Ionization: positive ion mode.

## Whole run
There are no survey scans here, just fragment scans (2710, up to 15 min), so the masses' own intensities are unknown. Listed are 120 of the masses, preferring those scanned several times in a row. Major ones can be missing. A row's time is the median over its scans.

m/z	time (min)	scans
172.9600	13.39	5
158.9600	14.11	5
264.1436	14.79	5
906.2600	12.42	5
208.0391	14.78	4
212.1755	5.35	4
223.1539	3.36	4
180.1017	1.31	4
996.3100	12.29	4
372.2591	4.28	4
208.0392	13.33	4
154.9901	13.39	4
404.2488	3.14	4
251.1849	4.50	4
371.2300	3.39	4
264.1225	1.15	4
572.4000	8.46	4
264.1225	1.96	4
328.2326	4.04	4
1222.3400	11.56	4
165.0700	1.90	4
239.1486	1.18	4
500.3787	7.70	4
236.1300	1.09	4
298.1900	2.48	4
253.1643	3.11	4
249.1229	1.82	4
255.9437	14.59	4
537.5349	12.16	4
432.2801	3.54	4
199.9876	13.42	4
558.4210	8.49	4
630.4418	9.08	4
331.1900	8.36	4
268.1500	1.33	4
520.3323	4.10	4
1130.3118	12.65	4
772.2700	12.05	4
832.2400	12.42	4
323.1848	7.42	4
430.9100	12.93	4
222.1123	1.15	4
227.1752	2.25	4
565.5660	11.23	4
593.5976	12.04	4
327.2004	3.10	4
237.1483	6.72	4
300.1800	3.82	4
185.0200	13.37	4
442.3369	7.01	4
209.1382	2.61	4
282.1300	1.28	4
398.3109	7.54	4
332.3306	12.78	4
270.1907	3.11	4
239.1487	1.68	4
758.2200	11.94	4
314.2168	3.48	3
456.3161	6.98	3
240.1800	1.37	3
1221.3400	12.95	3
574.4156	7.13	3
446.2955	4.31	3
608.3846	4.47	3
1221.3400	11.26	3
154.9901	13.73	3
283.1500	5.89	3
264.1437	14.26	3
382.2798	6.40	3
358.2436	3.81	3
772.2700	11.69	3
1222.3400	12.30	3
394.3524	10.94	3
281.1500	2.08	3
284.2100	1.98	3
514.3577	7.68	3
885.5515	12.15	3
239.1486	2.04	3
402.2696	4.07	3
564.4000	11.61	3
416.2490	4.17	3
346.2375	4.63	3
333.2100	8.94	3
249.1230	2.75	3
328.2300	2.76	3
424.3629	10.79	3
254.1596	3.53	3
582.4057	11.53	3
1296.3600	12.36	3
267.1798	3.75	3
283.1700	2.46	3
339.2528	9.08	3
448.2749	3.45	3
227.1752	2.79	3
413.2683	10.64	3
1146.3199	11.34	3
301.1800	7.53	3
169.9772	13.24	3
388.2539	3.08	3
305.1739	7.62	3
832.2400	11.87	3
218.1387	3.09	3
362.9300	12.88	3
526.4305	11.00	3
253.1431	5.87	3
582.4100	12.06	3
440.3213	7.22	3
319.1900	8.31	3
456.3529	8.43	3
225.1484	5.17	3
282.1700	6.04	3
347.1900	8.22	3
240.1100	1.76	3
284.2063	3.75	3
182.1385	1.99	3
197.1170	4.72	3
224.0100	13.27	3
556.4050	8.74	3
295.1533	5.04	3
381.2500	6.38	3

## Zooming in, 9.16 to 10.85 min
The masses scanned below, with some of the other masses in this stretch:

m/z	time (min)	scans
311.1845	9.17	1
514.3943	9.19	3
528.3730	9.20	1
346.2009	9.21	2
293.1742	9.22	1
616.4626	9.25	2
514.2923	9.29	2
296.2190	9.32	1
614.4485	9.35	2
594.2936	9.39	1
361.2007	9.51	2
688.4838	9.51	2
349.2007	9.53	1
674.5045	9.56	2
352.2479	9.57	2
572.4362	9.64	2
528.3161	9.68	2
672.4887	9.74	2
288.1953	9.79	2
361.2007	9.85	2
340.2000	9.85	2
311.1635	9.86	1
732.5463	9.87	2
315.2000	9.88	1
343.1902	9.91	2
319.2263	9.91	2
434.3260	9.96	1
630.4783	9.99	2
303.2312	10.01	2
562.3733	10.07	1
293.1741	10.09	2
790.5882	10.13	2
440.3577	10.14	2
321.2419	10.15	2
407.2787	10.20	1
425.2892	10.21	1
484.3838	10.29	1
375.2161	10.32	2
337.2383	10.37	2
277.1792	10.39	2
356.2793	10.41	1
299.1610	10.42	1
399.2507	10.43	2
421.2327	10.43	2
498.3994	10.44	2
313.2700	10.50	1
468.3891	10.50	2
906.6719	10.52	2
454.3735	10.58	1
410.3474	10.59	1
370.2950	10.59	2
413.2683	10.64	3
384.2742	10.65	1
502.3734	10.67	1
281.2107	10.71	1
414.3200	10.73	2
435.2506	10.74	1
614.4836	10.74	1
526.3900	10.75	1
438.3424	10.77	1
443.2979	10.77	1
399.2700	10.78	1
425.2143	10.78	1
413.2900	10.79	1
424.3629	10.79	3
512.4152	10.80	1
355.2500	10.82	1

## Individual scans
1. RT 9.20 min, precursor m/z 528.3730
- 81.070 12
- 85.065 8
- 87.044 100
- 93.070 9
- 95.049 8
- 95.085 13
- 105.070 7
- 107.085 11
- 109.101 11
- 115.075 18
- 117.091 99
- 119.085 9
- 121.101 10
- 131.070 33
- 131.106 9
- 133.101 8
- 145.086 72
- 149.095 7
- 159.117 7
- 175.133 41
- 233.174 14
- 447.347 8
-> Ion C25H54NO10+, likely [M+NH4]+ of C25H50O10; structure open. (p = 0.82).
Fragment ions:
  81.070 C6H9+
  85.065 C5H9O+
  87.044 C4H7O2+
  93.070 C7H9+
  95.049 C6H7O+
  95.085 C7H11+
  105.070 C8H9+
  107.085 C8H11+
  109.101 C8H13+
  115.075 C6H11O2+
  117.091 C6H13O2+
  119.085 C9H11+
  131.070 C6H11O3+
  131.106 C7H15O2+
  149.095 C10H13O+
  175.133 C9H19O3+
  233.174 C12H25O4+

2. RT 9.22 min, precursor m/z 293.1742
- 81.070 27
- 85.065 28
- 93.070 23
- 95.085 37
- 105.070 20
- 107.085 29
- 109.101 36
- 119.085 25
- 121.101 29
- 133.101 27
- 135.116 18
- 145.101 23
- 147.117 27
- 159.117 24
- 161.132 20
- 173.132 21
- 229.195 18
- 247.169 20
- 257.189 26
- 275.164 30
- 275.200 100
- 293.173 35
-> Ion formula C17H25O4+; adduct and structure open. (p = 0.99).
Fragment ions:
  81.070 C6H9+
  85.065 C5H9O+
  93.070 C7H9+
  95.085 C7H11+ loss of C10H14O4
  105.070 C8H9+ loss of C9H16O4
  107.085 C8H11+ loss of C9H14O4
  109.101 C8H13+ loss of C9H12O4
  119.085 C9H11+ loss of C8H14O4
  135.116 C10H15+ loss of C7H10O4
  147.117 C11H15+ loss of C6H10O4
  161.132 C12H17+ loss of C5H8O4
  173.132 C13H17+ loss of C4H8O4
  247.169 C16H23O2+ loss of CH2O2
  275.164 C17H23O3+ loss of H2O
  293.173 C17H25O4+ (precursor)

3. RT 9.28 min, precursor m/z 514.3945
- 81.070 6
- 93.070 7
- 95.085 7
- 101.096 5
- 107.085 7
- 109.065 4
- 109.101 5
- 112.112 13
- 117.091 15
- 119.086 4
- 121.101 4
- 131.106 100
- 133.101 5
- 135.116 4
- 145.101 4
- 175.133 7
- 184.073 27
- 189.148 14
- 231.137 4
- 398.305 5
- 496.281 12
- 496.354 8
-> Ion C25H56NO9+, likely [M+NH4]+ of C25H52O9; structure open. (p = 0.84). Likely class: Organooxygen compounds. This scan alone may not settle the call.
Fragment ions:
  81.070 C6H9+
  93.070 C7H9+
  95.085 C7H11+
  101.096 C6H13O+
  107.085 C8H11+
  109.065 C7H9O+
  109.101 C8H13+
  117.091 C6H13O2+
  119.086 C9H11+
  131.106 C7H15O2+
  135.116 C10H15+
  175.133 C9H19O3+
  189.148 C10H21O3+
  231.137 C15H19O2+

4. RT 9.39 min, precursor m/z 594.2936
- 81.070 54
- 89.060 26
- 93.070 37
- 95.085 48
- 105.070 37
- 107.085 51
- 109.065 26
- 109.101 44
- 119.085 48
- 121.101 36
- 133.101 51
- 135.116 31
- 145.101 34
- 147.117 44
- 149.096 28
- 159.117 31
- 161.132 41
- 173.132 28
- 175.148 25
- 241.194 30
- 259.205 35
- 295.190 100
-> Ion formula probably C27H48NO11S+. (p = 0.56).
Fragment ions:
  81.070 C6H9+
  89.060 C4H9O2+
  93.070 C7H9+
  95.085 C7H11+
  105.070 C8H9+
  107.085 C8H11+
  109.065 C7H9O+
  109.101 C8H13+
  119.085 C9H11+
  135.116 C10H15+
  147.117 C11H15+
  149.096 C10H13O+
  161.132 C12H17+
  173.132 C13H17+
  175.148 C13H19+
  241.194 C18H25+
  259.205 C18H27O+
  295.190 C17H27O4+

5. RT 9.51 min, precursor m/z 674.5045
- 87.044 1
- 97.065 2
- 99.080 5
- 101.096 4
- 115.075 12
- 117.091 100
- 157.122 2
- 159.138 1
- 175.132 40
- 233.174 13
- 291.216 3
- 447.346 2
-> [M+NH4]+ of C33H68O12, probably PPG (11), CC(O)COC(C)COC(C)COC(C)COC(C)COC(C)COC(C)COC(C)COC(C)COC(C)COC(C)CO. (p = 0.71). Likely class: Organooxygen compounds.
Fragment ions:
  99.080 C6H11O+
  101.096 C6H13O+
  115.075 C6H11O2+
  117.091 C6H13O2+
  175.132 C9H19O3+
  233.174 C12H25O4+
Candidates for C33H68O12 [M+NH4]+, with the chance of each:
  PPG (11), CC(O)COC(C)COC(C)COC(C)COC(C)COC(C)COC(C)COC(C)COC(C)COC(C)COC(C)CO: 71%
  not listed: 29%

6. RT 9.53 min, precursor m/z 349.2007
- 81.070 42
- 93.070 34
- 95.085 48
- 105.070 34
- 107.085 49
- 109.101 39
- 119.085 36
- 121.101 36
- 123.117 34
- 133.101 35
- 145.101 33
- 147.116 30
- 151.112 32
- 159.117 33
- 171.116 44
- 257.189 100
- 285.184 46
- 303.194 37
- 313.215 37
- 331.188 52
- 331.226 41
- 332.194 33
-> Mass differences fit CH2O2 to 303.194, CH2O2 + H2O to 285.184. Low-mass fragments fit 171.116 C13H15+, 151.112 C10H15O+, 147.116 C11H15+, 123.117 C9H15+, 119.085 C9H11+, 109.101 C8H13+, 107.085 C8H11+, 105.070 C8H9+, 95.085 C7H11+, 93.070 C7H9+, 81.070 C6H9+.

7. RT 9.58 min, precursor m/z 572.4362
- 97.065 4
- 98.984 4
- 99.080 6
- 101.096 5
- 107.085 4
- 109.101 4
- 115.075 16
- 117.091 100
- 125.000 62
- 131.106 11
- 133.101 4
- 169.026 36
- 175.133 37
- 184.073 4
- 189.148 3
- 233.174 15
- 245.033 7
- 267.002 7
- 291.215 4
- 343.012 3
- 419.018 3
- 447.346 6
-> Ion C28H62NO10+, likely [M+NH4]+ of C28H58O10; structure open. (p = 0.89).
Fragment ions:
  99.080 C6H11O+
  101.096 C6H13O+
  115.075 C6H11O2+
  117.091 C6H13O2+
  131.106 C7H15O2+
  175.133 C9H19O3+
  233.174 C12H25O4+
  291.215 C15H31O5+
Candidates for C28H58O10 [M+NH4]+, with the chance of each:
  COCC(C)OCC(C)OCC(C)OCC(C)OCC(C)OCC(C)OCC(C)OCC(C)OCC(C)O: 41%
  COC(C)COC(C)COC(C)COC(C)COC(C)COC(C)COC(C)COC(C)COC(C)CO: 28%
  not listed: 31%

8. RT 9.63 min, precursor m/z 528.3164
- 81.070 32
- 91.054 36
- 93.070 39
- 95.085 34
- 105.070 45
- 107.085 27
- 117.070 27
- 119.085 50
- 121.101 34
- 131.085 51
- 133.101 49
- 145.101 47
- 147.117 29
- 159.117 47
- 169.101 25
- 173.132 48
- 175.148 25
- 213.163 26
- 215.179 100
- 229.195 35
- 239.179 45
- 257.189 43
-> Ion formula probably C27H46NO9+. (p = 0.60).
Fragment ions:
  81.070 C6H9+
  91.054 C7H7+
  93.070 C7H9+
  95.085 C7H11+
  105.070 C8H9+
  107.085 C8H11+
  117.070 C9H9+
  119.085 C9H11+
  131.085 C10H11+
  147.117 C11H15+
  169.101 C13H13+
  173.132 C13H17+
  175.148 C13H19+
  213.163 C16H21+
  215.179 C16H23+
  229.195 C17H25+
  239.179 C18H23+
  257.189 C18H25O+

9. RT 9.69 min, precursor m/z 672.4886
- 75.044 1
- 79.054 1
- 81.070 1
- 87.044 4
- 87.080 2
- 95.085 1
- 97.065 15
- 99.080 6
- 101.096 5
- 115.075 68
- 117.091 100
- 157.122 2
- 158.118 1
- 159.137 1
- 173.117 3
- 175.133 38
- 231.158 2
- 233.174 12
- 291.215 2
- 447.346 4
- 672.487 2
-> Ion C33H70NO12+, likely [M+NH4]+ of C33H66O12; structure open. (p = 0.85).
Fragment ions:
  97.065 C6H9O+
  99.080 C6H11O+
  101.096 C6H13O+
  115.075 C6H11O2+
  117.091 C6H13O2+
  175.133 C9H19O3+
  233.174 C12H25O4+
  672.487 C33H70NO12+ (precursor)
Candidates for C33H66O12 [M+NH4]+, with the chance of each:
  CC(O)COC(C)COC(C)COC(C)COC(C)COC(C)COC(C)COC(C)COC(C)COC(C)COCC1CO1 (in silico): 13%
  not listed: 87%

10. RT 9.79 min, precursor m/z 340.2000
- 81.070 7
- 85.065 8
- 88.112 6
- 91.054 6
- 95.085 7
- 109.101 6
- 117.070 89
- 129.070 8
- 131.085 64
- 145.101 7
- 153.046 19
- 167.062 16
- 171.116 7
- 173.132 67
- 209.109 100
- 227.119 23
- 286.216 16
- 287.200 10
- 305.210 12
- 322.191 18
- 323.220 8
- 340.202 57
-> Low-mass fragments fit 173.132 C13H17+, 171.116 C13H15+, 131.085 C10H11+, 129.070 C10H9+, 117.070 C9H9+, 109.101 C8H13+, 95.085 C7H11+, 91.054 C7H7+, 88.112 C5H14N+, 85.065 C5H9O+, 81.070 C6H9+.

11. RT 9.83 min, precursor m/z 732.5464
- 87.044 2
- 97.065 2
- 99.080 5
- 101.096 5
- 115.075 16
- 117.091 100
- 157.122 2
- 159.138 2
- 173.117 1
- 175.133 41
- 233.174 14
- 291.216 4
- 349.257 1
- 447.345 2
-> [M+NH4]+ of C36H74O13, probably PPG (12), CC(O)COC(C)COC(C)COC(C)COC(C)COC(C)COC(C)COC(C)COC(C)COC(C)COC(C)COC(C)CO. (p = 0.89). Likely class: Organooxygen compounds.
Fragment ions:
  99.080 C6H11O+
  101.096 C6H13O+
  115.075 C6H11O2+
  117.091 C6H13O2+
  175.133 C9H19O3+
  233.174 C12H25O4+
Candidates for C36H74O13 [M+NH4]+, with the chance of each:
  PPG (12), CC(O)COC(C)COC(C)COC(C)COC(C)COC(C)COC(C)COC(C)COC(C)COC(C)COC(C)COC(C)CO: 89%
  not listed: 11%

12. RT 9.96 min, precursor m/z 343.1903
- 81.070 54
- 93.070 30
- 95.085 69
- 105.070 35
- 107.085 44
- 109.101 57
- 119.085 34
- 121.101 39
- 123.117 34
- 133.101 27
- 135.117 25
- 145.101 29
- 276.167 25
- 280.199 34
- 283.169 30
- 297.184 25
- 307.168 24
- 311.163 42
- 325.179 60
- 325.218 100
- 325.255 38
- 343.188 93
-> Mass differences fit H2O to 325.179, CH4O to 311.163, CH2O2 to 297.184, C2H4O2 to 283.169. Low-mass fragments fit 135.117 C10H15+, 123.117 C9H15+, 119.085 C9H11+, 109.101 C8H13+, 107.085 C8H11+, 105.070 C8H9+, 95.085 C7H11+, 93.070 C7H9+, 81.070 C6H9+.

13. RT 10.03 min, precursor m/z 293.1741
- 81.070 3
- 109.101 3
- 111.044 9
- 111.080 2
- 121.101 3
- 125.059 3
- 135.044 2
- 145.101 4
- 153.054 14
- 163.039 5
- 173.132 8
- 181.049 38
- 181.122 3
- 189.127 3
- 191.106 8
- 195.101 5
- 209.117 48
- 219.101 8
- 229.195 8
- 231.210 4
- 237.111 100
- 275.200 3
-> Ion C17H25O4+, likely [M+H]+ of C17H24O4; structure open. (p = 0.82).
Fragment ions:
  111.044 C6H7O2+ loss of C11H18O2
  153.054 C8H9O3+ loss of C9H16O
  163.039 C9H7O3+ loss of C8H18O
  173.132 C13H17+ loss of C4H8O4
  181.049 C9H9O4+ loss of C8H16
  191.106 C12H15O2+ loss of C5H10O2
  195.101 C11H15O3+ loss of C6H10O
  209.117 C12H17O3+ loss of C5H8O
  219.101 C13H15O3+ loss of C4H10O
  237.111 C13H17O4+ loss of C4H8

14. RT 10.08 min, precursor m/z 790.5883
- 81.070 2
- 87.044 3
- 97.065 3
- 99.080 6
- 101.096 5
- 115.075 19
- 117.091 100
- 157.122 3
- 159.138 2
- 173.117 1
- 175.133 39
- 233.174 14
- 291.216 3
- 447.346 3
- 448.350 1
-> [M+NH4]+ of C39H80O14, probably CC(O)COC(C)COC(C)COC(C)COC(C)COC(C)COC(C)COC(C)COC(C)COC(C)COC(C)COC(C)COC(C)CO. (p = 0.76). Likely class: Organooxygen compounds.
Fragment ions:
  99.080 C6H11O+
  101.096 C6H13O+
  115.075 C6H11O2+
  117.091 C6H13O2+
  175.133 C9H19O3+
  233.174 C12H25O4+
Candidates for C39H80O14 [M+NH4]+, with the chance of each:
  CC(O)COC(C)COC(C)COC(C)COC(C)COC(C)COC(C)COC(C)COC(C)COC(C)COC(C)COC(C)COC(C)CO: 76%
  not listed: 24%

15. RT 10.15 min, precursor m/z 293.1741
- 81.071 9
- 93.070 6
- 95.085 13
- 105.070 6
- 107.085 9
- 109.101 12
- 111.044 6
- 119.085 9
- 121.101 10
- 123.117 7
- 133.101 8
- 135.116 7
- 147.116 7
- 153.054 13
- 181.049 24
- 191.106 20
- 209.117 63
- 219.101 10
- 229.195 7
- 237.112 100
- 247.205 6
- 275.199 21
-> Ion C17H25O4+, likely [M+H]+ of C17H24O4; structure open. (p = 0.77).
Fragment ions:
  93.070 C7H9+
  95.085 C7H11+ loss of C10H14O4
  105.070 C8H9+ loss of C9H16O4
  107.085 C8H11+ loss of C9H14O4
  109.101 C8H13+ loss of C9H12O4
  111.044 C6H7O2+ loss of C11H18O2
  119.085 C9H11+ loss of C8H14O4
  123.117 C9H15+ loss of C8H10O4
  135.116 C10H15+ loss of C7H10O4
  147.116 C11H15+ loss of C6H10O4
  153.054 C8H9O3+ loss of C9H16O
  181.049 C9H9O4+ loss of C8H16
  191.106 C12H15O2+ loss of C5H10O2
  209.117 C12H17O3+ loss of C5H8O
  219.101 C13H15O3+ loss of C4H10O
  237.112 C13H17O4+ loss of C4H8

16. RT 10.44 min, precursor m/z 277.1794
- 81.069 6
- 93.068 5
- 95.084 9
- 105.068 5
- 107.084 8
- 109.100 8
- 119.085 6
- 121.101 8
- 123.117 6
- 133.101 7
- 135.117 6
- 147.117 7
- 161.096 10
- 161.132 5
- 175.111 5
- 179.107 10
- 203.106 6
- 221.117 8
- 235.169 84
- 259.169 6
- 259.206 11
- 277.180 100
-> Ion C17H25O3+, likely [M+H]+ of C17H24O3; structure open. (p = 0.81).
Fragment ions:
  119.085 C9H11+ loss of C8H14O3
  123.117 C9H15+ loss of C8H10O3
  135.117 C10H15+ loss of C7H10O3
  147.117 C11H15+ loss of C6H10O3
  161.096 C11H13O+ loss of C6H12O2
  161.132 C12H17+ loss of C5H8O3
  175.111 C12H15O+ loss of C5H10O2
  179.107 C11H15O2+ loss of C6H10O
  203.106 C13H15O2+ loss of C4H10O
  221.117 C13H17O3+ loss of C4H8
  235.169 C15H23O2+ loss of C2H2O
  259.169 C17H23O2+ loss of H2O
  277.180 C17H25O3+ (precursor)

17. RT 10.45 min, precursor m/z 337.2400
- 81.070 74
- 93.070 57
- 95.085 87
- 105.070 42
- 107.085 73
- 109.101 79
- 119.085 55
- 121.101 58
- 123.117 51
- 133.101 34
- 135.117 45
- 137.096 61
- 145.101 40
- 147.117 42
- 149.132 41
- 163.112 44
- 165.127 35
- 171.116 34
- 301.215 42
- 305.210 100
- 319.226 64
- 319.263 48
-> Low-mass fragments fit 149.132 C11H17+, 147.117 C11H15+, 137.096 C9H13O+, 135.117 C10H15+, 123.117 C9H15+, 119.085 C9H11+, 109.101 C8H13+, 107.085 C8H11+, 105.070 C8H9+, 95.085 C7H11+, 93.070 C7H9+, 81.070 C6H9+.

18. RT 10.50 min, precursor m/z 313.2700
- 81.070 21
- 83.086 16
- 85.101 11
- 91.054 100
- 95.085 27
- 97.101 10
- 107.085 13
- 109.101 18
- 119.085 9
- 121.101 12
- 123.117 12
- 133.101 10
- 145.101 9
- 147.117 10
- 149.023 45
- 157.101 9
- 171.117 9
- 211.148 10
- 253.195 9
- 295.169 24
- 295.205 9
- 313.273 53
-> Low-mass fragments fit 109.101 C8H13+, 107.085 C8H11+, 97.101 C7H13+, 95.085 C7H11+, 91.054 C7H7+, 85.101 C6H13+, 83.086 C6H11+, 81.070 C6H9+.

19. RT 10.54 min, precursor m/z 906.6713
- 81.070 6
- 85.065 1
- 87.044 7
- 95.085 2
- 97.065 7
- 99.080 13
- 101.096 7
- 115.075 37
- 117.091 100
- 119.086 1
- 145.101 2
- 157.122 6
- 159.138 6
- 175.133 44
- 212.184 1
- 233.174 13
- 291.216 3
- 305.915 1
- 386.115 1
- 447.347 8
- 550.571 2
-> [M+NH4]+ of C45H92O16, probably CC(O)COC(C)COC(C)COC(C)COC(C)COC(C)COC(C)COC(C)COC(C)COC(C)COC(C)COC(C)COC(C)COC(C)COC(C)CO. (p = 0.77). Likely class: Organooxygen compounds.
Fragment ions:
  81.070 C6H9+
  87.044 C4H7O2+
  97.065 C6H9O+
  99.080 C6H11O+
  101.096 C6H13O+
  115.075 C6H11O2+
  117.091 C6H13O2+
  157.122 C9H17O2+
  159.138 C9H19O2+
  175.133 C9H19O3+
  233.174 C12H25O4+
  447.347 C28H47O4+
Candidates for C45H92O16 [M+NH4]+, with the chance of each:
  CC(O)COC(C)COC(C)COC(C)COC(C)COC(C)COC(C)COC(C)COC(C)COC(C)COC(C)COC(C)COC(C)COC(C)COC(C)CO: 77%
  not listed: 23%

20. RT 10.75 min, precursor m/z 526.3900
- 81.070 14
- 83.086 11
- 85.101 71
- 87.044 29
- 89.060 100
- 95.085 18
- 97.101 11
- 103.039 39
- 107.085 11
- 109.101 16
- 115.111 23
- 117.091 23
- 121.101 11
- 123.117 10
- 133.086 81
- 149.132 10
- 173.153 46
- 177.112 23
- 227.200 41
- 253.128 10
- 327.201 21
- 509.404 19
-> Low-mass fragments fit 173.153 C10H21O2+, 149.132 C11H17+, 123.117 C9H15+, 117.091 C6H13O2+, 115.111 C7H15O+, 109.101 C8H13+, 107.085 C8H11+, 103.039 C4H7O3+, 97.101 C7H13+, 95.085 C7H11+, 89.060 C4H9O2+, 87.044 C4H7O2+, 85.101 C6H13+, 83.086 C6H11+, 81.070 C6H9+.

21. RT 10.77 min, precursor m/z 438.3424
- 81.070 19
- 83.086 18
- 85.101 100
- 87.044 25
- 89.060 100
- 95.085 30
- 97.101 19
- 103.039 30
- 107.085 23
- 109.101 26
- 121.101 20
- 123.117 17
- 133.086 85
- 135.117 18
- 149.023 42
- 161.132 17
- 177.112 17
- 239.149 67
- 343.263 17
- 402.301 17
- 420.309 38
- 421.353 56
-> Ion C22H48NO7+, likely [M+NH4]+ of C22H44O7; structure open. This scan alone may not settle the call. (p = 0.84).
Fragment ions:
  81.070 C6H9+
  83.086 C6H11+
  85.101 C6H13+
  87.044 C4H7O2+
  89.060 C4H9O2+
  95.085 C7H11+
  97.101 C7H13+
  103.039 C4H7O3+
  107.085 C8H11+
  109.101 C8H13+
  123.117 C9H15+
  135.117 C10H15+
  161.132 C12H17+
  177.112 C8H17O4+
  239.149 C10H23O6+ loss of C12H25NO
Candidates for C22H44O7 [M+NH4]+, with the chance of each:
  3,6,9,12,15-Pentaoxaheptacosanoicacid, CCCCCCCCCCCCOCCOCCOCCOCCOCC(=O)O: 25%
  not listed: 75%

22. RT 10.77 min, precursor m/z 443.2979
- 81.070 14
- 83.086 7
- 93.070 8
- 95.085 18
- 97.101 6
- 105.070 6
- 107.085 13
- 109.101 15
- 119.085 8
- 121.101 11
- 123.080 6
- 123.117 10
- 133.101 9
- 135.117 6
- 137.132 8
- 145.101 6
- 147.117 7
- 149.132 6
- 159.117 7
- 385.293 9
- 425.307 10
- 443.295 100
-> Comes out with scan 21, and together they fit one molecule, C22H44O7, as [M+NH4]+ there and [M+Na]+ here. That would make the ion C22H44NaO7+.
Fragment ions:
  81.070 C6H9+
  83.086 C6H11+
  93.070 C7H9+
  95.085 C7H11+
  97.101 C7H13+
  105.070 C8H9+
  107.085 C8H11+
  109.101 C8H13+
  119.085 C9H11+
  123.080 C8H11O+
  123.117 C9H15+
  135.117 C10H15+
  137.132 C10H17+
  147.117 C11H15+
  149.132 C11H17+
  443.295 C22H44NaO7+ (precursor)

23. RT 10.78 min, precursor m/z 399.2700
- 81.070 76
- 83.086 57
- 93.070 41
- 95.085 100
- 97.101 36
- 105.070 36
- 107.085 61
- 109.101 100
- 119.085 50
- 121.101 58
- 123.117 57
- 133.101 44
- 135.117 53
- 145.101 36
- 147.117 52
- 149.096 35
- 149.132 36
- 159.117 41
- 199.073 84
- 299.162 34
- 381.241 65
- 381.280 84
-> Low-mass fragments fit 149.132 C11H17+, 149.096 C10H13O+, 147.117 C11H15+, 135.117 C10H15+, 123.117 C9H15+, 119.085 C9H11+, 109.101 C8H13+, 107.085 C8H11+, 105.070 C8H9+, 97.101 C7H13+, 95.085 C7H11+, 93.070 C7H9+, 83.086 C6H11+, 81.070 C6H9+.

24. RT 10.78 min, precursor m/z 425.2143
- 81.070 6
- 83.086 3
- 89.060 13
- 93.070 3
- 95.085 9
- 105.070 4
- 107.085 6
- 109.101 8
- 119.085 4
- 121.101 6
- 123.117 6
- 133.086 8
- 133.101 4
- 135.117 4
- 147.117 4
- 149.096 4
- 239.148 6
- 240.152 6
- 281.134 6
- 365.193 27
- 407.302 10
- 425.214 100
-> Ion C20H34NaO8+, likely [M+Na]+ of C20H34O8; structure open. This scan alone may not settle the call. (p = 0.81).
Fragment ions:
  81.070 C6H9+
  83.086 C6H11+
  89.060 C4H9O2+
  93.070 C7H9+
  95.085 C7H11+
  105.070 C8H9+
  107.085 C8H11+
  109.101 C8H13+
  119.085 C9H11+
  123.117 C9H15+
  135.117 C10H15+
  147.117 C11H15+
  149.096 C10H13O+
  239.148 C10H23O6+ loss of C10H11NaO2
  365.193 C18H30NaO6+ loss of C2H4O2
  425.214 C20H34NaO8+ (precursor)

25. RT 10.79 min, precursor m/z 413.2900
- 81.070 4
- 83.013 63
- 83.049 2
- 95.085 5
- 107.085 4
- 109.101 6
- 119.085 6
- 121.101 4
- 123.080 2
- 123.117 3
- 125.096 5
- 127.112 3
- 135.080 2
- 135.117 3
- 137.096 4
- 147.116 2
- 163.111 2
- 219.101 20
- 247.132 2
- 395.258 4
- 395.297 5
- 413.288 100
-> Low-mass fragments fit 137.096 C9H13O+, 135.117 C10H15+, 125.096 C8H13O+, 123.117 C9H15+, 119.085 C9H11+, 109.101 C8H13+, 107.085 C8H11+, 95.085 C7H11+, 83.013 C4H3O2+, 81.070 C6H9+. Ranked ion formulas (unconfirmed): C23H41O6+, score 0.39.

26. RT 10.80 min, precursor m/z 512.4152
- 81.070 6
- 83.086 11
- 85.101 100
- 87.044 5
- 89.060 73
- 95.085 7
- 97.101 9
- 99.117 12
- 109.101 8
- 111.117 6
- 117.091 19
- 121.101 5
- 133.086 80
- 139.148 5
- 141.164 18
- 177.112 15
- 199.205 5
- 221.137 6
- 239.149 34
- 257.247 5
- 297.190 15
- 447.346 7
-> [M+NH4]+ of C26H54O8; a weak lead is Dodecylheptaglycol, CCCCCCCCCCCCOCCOCCOCCOCCOCCOCCOCCO or something close to it. (p = 0.65). Likely class: Organooxygen compounds.
Fragment ions:
  81.070 C6H9+
  83.086 C6H11+
  85.101 C6H13+
  87.044 C4H7O2+
  89.060 C4H9O2+
  95.085 C7H11+
  97.101 C7H13+
  99.117 C7H15+
  109.101 C8H13+
  111.117 C8H15+
  117.091 C6H13O2+
  139.148 C10H19+
  141.164 C10H21+
  177.112 C8H17O4+
  199.205 C13H27O+
  221.137 C10H21O5+
  239.149 C10H23O6+
  257.247 C16H33O2+
  297.190 C13H29O7+

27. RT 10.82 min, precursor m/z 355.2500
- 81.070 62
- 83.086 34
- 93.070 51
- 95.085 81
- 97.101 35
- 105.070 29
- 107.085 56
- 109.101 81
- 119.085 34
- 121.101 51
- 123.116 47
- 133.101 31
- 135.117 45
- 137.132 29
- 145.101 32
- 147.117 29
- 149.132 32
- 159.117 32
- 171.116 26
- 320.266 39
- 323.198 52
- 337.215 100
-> Low-mass fragments fit 149.132 C11H17+, 147.117 C11H15+, 137.132 C10H17+, 135.117 C10H15+, 123.116 C9H15+, 119.085 C9H11+, 109.101 C8H13+, 107.085 C8H11+, 105.070 C8H9+, 97.101 C7H13+, 95.085 C7H11+, 93.070 C7H9+, 83.086 C6H11+, 81.070 C6H9+. Ranked ion formulas (unconfirmed): C19H36N2O2P+, score 0.11.

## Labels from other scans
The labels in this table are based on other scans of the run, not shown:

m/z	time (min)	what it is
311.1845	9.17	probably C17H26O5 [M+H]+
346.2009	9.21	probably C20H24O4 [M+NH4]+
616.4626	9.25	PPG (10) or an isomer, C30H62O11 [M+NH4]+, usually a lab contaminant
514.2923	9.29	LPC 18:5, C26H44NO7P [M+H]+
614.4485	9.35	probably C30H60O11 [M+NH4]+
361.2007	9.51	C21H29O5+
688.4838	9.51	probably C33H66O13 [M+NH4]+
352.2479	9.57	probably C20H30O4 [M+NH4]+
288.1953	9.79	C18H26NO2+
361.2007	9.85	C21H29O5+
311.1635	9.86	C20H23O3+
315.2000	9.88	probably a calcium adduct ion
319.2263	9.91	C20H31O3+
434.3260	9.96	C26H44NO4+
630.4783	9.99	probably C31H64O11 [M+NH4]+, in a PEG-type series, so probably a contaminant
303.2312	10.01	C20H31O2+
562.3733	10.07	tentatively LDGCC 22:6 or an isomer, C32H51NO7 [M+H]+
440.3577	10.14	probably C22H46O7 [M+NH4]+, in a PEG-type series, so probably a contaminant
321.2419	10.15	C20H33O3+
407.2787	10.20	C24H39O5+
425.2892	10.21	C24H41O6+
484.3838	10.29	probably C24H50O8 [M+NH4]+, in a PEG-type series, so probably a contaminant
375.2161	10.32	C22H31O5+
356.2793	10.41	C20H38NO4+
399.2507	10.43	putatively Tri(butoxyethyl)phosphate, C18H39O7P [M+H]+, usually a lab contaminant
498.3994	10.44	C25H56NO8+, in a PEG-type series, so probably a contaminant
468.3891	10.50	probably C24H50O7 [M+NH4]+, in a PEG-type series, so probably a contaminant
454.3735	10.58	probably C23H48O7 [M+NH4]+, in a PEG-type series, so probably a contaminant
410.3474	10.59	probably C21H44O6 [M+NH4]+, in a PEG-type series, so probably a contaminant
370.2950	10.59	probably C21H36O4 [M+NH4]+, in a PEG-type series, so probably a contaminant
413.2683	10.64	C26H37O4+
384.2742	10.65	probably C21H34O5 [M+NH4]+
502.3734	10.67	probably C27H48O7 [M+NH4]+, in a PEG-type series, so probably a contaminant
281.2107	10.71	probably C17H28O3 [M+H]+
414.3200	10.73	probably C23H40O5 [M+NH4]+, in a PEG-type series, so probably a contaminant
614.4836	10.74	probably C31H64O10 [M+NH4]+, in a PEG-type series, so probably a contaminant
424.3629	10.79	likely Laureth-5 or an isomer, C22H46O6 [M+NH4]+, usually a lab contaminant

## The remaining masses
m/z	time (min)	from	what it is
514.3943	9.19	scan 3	probably C25H52O9 [M+NH4]+
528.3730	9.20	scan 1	probably C25H50O10 [M+NH4]+
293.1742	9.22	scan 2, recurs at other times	C17H25O4+ (perhaps background, or a peak's tail)
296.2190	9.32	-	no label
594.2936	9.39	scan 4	tentatively C27H48NO11S+
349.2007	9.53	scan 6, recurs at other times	no label (perhaps background, or a peak's tail)
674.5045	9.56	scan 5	likely PPG (11), C33H68O12 [M+NH4]+, usually a lab contaminant
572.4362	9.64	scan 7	probably C28H58O10 [M+NH4]+
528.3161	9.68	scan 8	tentatively C27H46NO9+
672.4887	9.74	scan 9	probably C33H66O12 [M+NH4]+
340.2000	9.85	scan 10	no label
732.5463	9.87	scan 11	likely PPG (12), C36H74O13 [M+NH4]+, usually a lab contaminant
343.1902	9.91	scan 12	no label
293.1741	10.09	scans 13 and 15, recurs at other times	probably C17H24O4 [M+H]+ (perhaps background, or a peak's tail)
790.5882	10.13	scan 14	likely CC(O)COC(C)COC(C)COC(C)COC(C)COC(C)COC(C)COC(C)COC(C)COC(C)COC(C)COC(C)COC(C)CO, C39H80O14 [M+NH4]+, usually a lab contaminant
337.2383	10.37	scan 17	no label
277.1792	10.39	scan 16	probably C17H24O3 [M+H]+
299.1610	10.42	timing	probably [M+Na]+ of the molecule that gives 277.1792 (C17H24O3)
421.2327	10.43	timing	probably [M+Na]+ of the molecule that gives 399.2507 (putatively Tri(butoxyethyl)phosphate), usually a lab contaminant
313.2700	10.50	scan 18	no label
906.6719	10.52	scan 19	likely CC(O)COC(C)COC(C)COC(C)COC(C)COC(C)COC(C)COC(C)COC(C)COC(C)COC(C)COC(C)COC(C)COC(C)COC(C)CO, C45H92O16 [M+NH4]+, usually a lab contaminant
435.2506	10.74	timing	probably [M+K]+ of the molecule that gives 414.3200 (C23H40O5), in a PEG-type series, so probably a contaminant
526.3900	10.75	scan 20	no label
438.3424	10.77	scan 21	probably C22H44O7 [M+NH4]+
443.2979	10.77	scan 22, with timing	probably [M+Na]+ of the molecule that gives 438.3424 (C22H44O7)
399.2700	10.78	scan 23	no label
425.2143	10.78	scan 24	probably C20H34O8 [M+Na]+
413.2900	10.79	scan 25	no label
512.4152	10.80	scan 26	tentatively Dodecylheptaglycol or an isomer, C26H54O8 [M+NH4]+, usually a lab contaminant
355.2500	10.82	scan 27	no label

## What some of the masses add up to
- At 10.39 min, 2 masses probably come from one molecule, C17H24O3: 277.1792 [M+H]+ and 299.1610 [M+Na]+.
- At 10.43 min, 2 masses probably come from one molecule, putatively Tri(butoxyethyl)phosphate (C18H39O7P), usually a lab contaminant: 399.2507 [M+H]+ and 421.2327 [M+Na]+.
- At 10.73 min, 2 masses probably come from one molecule, C23H40O5, in a PEG-type series, so probably a contaminant: 414.3200 [M+NH4]+ and 435.2506 [M+K]+.
- At 10.77 min, 2 masses probably come from one molecule, C22H44O7: 438.3424 [M+NH4]+ and 443.2979 [M+Na]+.